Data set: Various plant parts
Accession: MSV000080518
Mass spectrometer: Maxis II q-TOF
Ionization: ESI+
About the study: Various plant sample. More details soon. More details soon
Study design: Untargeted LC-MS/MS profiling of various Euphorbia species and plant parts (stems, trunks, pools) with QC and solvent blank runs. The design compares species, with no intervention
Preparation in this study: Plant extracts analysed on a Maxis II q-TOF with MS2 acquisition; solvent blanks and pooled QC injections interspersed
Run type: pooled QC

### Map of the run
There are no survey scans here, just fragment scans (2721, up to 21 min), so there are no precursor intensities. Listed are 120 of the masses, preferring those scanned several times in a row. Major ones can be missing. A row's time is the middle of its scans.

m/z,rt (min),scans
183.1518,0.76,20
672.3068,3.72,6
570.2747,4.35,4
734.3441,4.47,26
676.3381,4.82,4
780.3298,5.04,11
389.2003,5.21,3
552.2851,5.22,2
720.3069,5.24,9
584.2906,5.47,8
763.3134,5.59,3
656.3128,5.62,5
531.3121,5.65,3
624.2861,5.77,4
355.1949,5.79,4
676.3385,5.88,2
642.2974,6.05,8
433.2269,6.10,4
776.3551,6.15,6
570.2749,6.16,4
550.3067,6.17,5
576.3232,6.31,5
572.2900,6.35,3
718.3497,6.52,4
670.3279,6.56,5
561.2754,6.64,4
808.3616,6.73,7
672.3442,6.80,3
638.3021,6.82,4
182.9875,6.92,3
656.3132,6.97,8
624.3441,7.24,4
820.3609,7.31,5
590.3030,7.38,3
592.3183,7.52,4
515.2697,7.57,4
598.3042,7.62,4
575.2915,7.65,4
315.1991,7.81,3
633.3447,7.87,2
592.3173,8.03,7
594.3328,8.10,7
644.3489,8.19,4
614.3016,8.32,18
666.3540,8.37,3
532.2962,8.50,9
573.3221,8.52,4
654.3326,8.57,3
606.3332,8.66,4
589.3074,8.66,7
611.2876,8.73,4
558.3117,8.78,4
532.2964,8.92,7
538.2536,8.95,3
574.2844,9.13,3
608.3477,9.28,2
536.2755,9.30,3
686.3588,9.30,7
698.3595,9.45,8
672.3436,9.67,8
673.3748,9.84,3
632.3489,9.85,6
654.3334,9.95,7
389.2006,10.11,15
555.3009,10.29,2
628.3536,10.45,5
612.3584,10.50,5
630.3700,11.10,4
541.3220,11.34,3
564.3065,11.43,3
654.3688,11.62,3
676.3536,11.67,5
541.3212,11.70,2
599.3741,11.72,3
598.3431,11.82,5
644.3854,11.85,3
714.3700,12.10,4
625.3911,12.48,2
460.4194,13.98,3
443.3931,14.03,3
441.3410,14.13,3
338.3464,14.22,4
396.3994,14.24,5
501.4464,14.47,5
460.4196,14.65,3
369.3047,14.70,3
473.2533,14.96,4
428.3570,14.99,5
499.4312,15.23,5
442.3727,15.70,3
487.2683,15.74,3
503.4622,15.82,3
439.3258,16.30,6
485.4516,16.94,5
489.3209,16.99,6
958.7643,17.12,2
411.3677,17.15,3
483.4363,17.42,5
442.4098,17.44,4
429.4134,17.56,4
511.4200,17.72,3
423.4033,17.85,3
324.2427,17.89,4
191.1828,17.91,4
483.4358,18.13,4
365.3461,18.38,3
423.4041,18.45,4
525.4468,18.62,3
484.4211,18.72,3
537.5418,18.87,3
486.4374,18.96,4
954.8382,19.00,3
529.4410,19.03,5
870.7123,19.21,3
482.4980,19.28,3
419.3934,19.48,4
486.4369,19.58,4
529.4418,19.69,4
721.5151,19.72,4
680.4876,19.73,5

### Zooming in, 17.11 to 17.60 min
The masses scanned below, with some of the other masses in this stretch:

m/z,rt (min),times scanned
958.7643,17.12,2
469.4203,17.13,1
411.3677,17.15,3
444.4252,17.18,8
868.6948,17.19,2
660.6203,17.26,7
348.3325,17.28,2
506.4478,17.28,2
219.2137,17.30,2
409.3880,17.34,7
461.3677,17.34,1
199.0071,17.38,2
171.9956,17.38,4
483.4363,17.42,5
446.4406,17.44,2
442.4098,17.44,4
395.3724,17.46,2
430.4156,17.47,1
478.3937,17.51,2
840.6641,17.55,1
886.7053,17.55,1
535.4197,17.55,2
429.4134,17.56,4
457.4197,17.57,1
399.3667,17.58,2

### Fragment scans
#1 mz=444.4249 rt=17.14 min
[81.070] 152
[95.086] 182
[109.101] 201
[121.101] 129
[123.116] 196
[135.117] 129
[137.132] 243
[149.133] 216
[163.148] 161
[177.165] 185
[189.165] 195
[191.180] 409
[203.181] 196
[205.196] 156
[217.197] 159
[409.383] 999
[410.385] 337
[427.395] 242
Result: Ion C30H54NO+, likely [M+NH4]+ of C30H50O; structure open. This scan alone may not settle the call.
Assigned peaks: 427.395 C30H51O+; 409.383 C30H49+; 217.197 C16H25+; 205.196 C15H25+; 203.181 C15H23+; 191.180 C14H23+; 189.165 C14H21+; 177.165 C13H21+; 163.148 C12H19+; 149.133 C11H17+; 137.132 C10H17+; 135.117 C10H15+; 123.116 C9H15+; 121.101 C9H13+; 109.101 C8H13+; 95.086 C7H11+; 81.070 C6H9+

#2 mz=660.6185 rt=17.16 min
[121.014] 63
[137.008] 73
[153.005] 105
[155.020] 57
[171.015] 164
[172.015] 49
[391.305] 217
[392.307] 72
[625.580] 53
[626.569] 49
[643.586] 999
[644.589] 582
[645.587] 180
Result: Neutral losses: NH3 to 643.586. Tentative formulas, best first: C39H82NO6+ 0.38.

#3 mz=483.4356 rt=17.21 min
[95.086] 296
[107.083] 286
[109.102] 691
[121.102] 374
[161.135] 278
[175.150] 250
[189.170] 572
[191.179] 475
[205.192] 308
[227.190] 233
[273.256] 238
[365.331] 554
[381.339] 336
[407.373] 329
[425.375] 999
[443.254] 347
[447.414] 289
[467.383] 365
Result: Tentative composition C32H55N2O+. This scan alone may not settle the call.

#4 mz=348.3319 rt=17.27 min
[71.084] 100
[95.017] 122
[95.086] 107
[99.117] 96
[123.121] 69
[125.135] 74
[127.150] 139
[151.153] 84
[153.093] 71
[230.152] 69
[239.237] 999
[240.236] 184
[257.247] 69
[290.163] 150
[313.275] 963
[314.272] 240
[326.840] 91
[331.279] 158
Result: By mass alone: 99.117 C7H15+, 71.084 C5H11+.

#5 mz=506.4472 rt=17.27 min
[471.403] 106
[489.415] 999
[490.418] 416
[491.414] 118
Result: Tentative formulas, best first: C28H60NO6+ 0.18.

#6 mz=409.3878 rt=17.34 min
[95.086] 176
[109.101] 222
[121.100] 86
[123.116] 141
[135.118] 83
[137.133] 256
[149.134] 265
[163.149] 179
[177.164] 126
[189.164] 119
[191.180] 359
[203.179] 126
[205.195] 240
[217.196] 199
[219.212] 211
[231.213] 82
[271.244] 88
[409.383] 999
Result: Tentative composition C30H49+. This scan alone may not settle the call.
Assigned peaks: 409.383 precursor; 271.244 C20H31+; 231.213 C17H27+; 219.212 C16H27+; 217.196 C16H25+; 205.195 C15H25+; 203.179 C15H23+; 191.180 C14H23+; 189.164 C14H21+; 177.164 C13H21+; 163.149 C12H19+; 149.134 C11H17+; 137.133 C10H17+; 135.118 C10H15+; 123.116 C9H15+; 121.100 C9H13+; 109.101 C8H13+; 95.086 C7H11+

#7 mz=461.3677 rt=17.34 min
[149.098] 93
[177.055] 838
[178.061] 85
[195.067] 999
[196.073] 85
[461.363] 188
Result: Tentatively nonadecyl (E)-3-(4-hydroxy-3-methoxyphenyl)prop-2-enoate, CCCCCCCCCCCCCCCCCCCOC(=O)C=Cc1ccc(O)c(OC)c1 or a related isomer (C29H48O4, [M+H]+). Likely class: Cinnamic acids and derivatives.
Assigned peaks: 461.363 precursor; 195.067 C10H11O4+; 177.055 C10H9O3+; 149.098 C10H13O+

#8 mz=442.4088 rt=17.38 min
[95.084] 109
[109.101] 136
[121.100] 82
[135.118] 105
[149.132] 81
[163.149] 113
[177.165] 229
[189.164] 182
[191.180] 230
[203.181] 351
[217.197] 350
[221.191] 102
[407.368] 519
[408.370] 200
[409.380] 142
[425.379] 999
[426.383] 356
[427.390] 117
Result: Tentative composition C31H53O+. What was isolated is the M+1 isotope of that ion.

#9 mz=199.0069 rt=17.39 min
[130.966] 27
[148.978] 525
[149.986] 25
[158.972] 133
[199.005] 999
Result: Reads as inorganic or metal-containing ion.

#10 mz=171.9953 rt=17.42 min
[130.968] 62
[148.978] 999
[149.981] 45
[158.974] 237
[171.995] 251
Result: Reads as inorganic or metal-containing ion.

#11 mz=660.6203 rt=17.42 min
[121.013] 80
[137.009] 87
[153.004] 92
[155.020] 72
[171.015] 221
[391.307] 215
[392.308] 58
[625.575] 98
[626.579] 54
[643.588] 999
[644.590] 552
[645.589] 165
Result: Neutral losses: NH3 to 643.588. Tentative formulas, best first: C39H82NO6+ 0.17.

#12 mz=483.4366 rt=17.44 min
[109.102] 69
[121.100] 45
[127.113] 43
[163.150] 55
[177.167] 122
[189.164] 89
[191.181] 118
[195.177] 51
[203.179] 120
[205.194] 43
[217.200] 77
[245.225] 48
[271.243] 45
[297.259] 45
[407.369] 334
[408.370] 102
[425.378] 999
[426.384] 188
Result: Tentative composition C32H55N2O+.
Assigned peaks: 425.378 C30H49O+; 407.369 C30H47+; 297.259 C22H33+; 271.243 C20H31+; 245.225 C18H29+; 205.194 C15H25+; 203.179 C15H23+; 191.181 C14H23+; 189.164 C14H21+; 127.113 C8H15O+; 121.100 C9H13+; 109.102 C8H13+

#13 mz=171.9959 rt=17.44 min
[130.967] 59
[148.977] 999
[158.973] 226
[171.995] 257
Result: Reads as inorganic or metal-containing ion.

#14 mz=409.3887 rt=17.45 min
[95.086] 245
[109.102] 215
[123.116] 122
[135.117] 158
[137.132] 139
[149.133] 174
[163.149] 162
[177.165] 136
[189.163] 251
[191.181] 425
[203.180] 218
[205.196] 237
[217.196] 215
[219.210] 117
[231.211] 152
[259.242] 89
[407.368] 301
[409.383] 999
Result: Possibly a dimer of the ion at 205.196. By mass alone: 163.149 C12H19+, 149.133 C11H17+, 109.102 C8H13+, 95.086 C7H11+.

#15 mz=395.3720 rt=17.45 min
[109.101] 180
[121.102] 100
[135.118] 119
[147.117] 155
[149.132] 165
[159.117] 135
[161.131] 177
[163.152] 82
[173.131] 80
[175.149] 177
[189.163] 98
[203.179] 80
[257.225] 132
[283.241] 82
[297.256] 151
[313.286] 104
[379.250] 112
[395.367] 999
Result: Tentative composition C29H47+.
Assigned peaks: 395.367 precursor; 313.286 C23H37+; 297.256 C22H33+; 283.241 C21H31+; 257.225 C19H29+; 203.179 C15H23+; 189.163 C14H21+; 175.149 C13H19+; 173.131 C13H17+; 161.131 C12H17+; 159.117 C12H15+; 149.132 C11H17+; 147.117 C11H15+; 135.118 C10H15+; 121.102 C9H13+; 109.101 C8H13+

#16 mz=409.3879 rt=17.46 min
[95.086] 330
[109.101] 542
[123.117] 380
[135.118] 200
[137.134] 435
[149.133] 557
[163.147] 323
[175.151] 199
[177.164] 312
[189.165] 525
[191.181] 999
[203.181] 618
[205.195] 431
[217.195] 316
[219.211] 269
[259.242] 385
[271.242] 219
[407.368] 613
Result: The ion is C30H49+. This scan alone may not settle the call.
Assigned peaks: 271.242 C20H31+; 259.242 C19H31+; 219.211 C16H27+; 217.195 C16H25+; 205.195 C15H25+; 203.181 C15H23+; 191.181 C14H23+; 189.165 C14H21+; 177.164 C13H21+; 163.147 C12H19+; 149.133 C11H17+; 137.134 C10H17+; 135.118 C10H15+; 123.117 C9H15+; 109.101 C8H13+; 95.086 C7H11+

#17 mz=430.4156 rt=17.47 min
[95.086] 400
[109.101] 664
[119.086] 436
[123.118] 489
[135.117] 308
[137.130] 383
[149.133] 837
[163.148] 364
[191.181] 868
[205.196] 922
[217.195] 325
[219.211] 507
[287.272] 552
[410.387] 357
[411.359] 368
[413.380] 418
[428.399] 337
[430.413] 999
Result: By mass alone: 149.133 C11H17+, 135.117 C10H15+, 123.118 C9H15+. Tentative formulas, best first: C28H52N3+ 0.25.

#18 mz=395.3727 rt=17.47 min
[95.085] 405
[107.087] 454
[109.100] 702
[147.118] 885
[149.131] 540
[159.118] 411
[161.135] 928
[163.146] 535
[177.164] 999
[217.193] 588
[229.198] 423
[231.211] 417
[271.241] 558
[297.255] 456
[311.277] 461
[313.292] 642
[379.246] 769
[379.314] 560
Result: By mass alone: 107.087 C8H11+.

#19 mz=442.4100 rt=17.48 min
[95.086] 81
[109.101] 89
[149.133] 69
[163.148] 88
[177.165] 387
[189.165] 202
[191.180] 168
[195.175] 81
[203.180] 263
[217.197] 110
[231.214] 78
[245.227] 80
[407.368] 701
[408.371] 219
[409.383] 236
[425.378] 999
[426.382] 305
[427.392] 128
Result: By mass alone: 163.148 C12H19+, 149.133 C11H17+, 109.101 C8H13+, 95.086 C7H11+.

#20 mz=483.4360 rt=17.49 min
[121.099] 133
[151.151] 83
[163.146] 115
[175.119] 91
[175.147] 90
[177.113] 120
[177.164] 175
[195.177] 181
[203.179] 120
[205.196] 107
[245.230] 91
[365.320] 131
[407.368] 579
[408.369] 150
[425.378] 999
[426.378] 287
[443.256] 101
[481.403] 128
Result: Ion C32H55N2O+, likely [M+H]+ of C32H54N2O; structure open. This scan alone may not settle the call.
Assigned peaks: 425.378 C30H49O+; 407.368 C30H47+; 365.320 C27H41+; 205.196 C15H25+; 203.179 C15H23+; 177.164 C13H21+; 175.147 C13H19+; 163.146 C12H19+; 121.099 C9H13+

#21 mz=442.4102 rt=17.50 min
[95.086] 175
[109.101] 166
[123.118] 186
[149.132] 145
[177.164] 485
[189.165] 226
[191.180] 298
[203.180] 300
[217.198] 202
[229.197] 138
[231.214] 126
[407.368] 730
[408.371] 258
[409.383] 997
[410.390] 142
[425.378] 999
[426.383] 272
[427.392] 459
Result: By mass alone: 123.118 C9H15+, 95.086 C7H11+.

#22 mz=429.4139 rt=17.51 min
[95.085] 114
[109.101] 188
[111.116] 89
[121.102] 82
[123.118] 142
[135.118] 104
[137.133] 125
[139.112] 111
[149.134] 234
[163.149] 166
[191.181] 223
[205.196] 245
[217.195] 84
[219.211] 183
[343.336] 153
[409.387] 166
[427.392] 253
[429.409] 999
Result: By mass alone: 163.149 C12H19+, 149.134 C11H17+, 137.133 C10H17+, 135.118 C10H15+, 123.118 C9H15+, 121.102 C9H13+, 111.116 C8H15+. Tentative formulas, best first: C30H53O+ 0.45.

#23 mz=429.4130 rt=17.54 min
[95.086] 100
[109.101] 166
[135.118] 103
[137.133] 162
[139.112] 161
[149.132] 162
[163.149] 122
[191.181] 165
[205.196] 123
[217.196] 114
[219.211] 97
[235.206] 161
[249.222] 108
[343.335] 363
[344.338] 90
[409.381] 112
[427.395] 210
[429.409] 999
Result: By mass alone: 163.149 C12H19+, 137.133 C10H17+, 135.118 C10H15+, 95.086 C7H11+. Tentative formulas, best first: C30H53O+ 0.41.

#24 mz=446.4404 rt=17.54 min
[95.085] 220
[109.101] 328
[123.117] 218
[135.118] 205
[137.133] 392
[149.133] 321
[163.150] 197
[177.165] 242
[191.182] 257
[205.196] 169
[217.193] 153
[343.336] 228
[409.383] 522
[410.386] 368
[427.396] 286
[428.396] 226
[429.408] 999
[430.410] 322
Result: Tentative composition C30H56NO+. This scan alone may not settle the call.
Assigned peaks: 429.408 C30H53O+; 343.336 C25H43+; 217.193 C16H25+; 205.196 C15H25+; 177.165 C13H21+; 163.150 C12H19+; 149.133 C11H17+; 137.133 C10H17+; 135.118 C10H15+; 123.117 C9H15+; 109.101 C8H13+; 95.085 C7H11+

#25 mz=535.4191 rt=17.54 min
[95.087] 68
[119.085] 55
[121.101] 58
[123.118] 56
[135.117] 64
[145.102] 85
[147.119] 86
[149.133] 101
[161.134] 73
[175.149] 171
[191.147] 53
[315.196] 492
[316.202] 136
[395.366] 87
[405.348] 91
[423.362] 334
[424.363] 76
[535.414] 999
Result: By mass alone: 149.133 C11H17+, 123.118 C9H15+, 121.101 C9H13+, 95.087 C7H11+.

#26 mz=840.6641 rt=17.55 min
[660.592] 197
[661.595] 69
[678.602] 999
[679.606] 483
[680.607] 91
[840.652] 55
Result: A weak lead: HexCer 42:3;O4, C48H89NO10, [M+H]+. This scan alone may not settle the call.
Assigned peaks: 840.652 precursor; 678.602 C42H80NO5+; 660.592 C42H78NO4+

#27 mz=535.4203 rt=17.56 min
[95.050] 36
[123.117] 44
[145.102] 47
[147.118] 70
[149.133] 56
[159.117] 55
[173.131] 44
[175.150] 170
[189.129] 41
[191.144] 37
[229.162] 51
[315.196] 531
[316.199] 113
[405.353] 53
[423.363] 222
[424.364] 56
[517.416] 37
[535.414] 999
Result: By mass alone: 149.133 C11H17+.

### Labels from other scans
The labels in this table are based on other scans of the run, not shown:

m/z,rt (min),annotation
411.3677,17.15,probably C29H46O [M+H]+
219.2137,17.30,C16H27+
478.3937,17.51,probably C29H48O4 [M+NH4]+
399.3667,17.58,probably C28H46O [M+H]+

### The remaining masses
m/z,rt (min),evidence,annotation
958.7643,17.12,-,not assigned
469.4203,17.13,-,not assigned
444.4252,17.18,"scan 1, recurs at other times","probably C30H50O [M+NH4]+ (perhaps background, or a peak's tail)"
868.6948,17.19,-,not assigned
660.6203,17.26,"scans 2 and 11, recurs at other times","not assigned (perhaps background, or a peak's tail)"
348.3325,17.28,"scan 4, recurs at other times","not assigned (perhaps background, or a peak's tail)"
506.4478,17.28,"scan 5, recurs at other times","not assigned (perhaps background, or a peak's tail)"
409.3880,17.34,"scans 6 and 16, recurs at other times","tentatively C30H49+ (perhaps background, or a peak's tail)"
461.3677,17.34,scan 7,"tentatively nonadecyl (E)-3-(4-hydroxy-3-methoxyphenyl)prop-2-enoate or an isomer, C29H48O4 [M+H]+"
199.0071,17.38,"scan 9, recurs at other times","probably an inorganic or metal-containing ion (perhaps background, or a peak's tail)"
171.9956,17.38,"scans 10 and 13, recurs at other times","probably an inorganic or metal-containing ion (perhaps background, or a peak's tail)"
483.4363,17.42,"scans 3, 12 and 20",probably C32H54N2O [M+H]+
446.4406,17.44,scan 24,tentatively C30H56NO+
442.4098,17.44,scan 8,perhaps an isotope peak of C31H53O+
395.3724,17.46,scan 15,tentatively C29H47+
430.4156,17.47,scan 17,not assigned
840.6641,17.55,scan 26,"tentatively HexCer 42:3;O4, C48H89NO10 [M+H]+"
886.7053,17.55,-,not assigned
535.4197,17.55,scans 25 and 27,not assigned
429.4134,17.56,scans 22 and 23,not assigned
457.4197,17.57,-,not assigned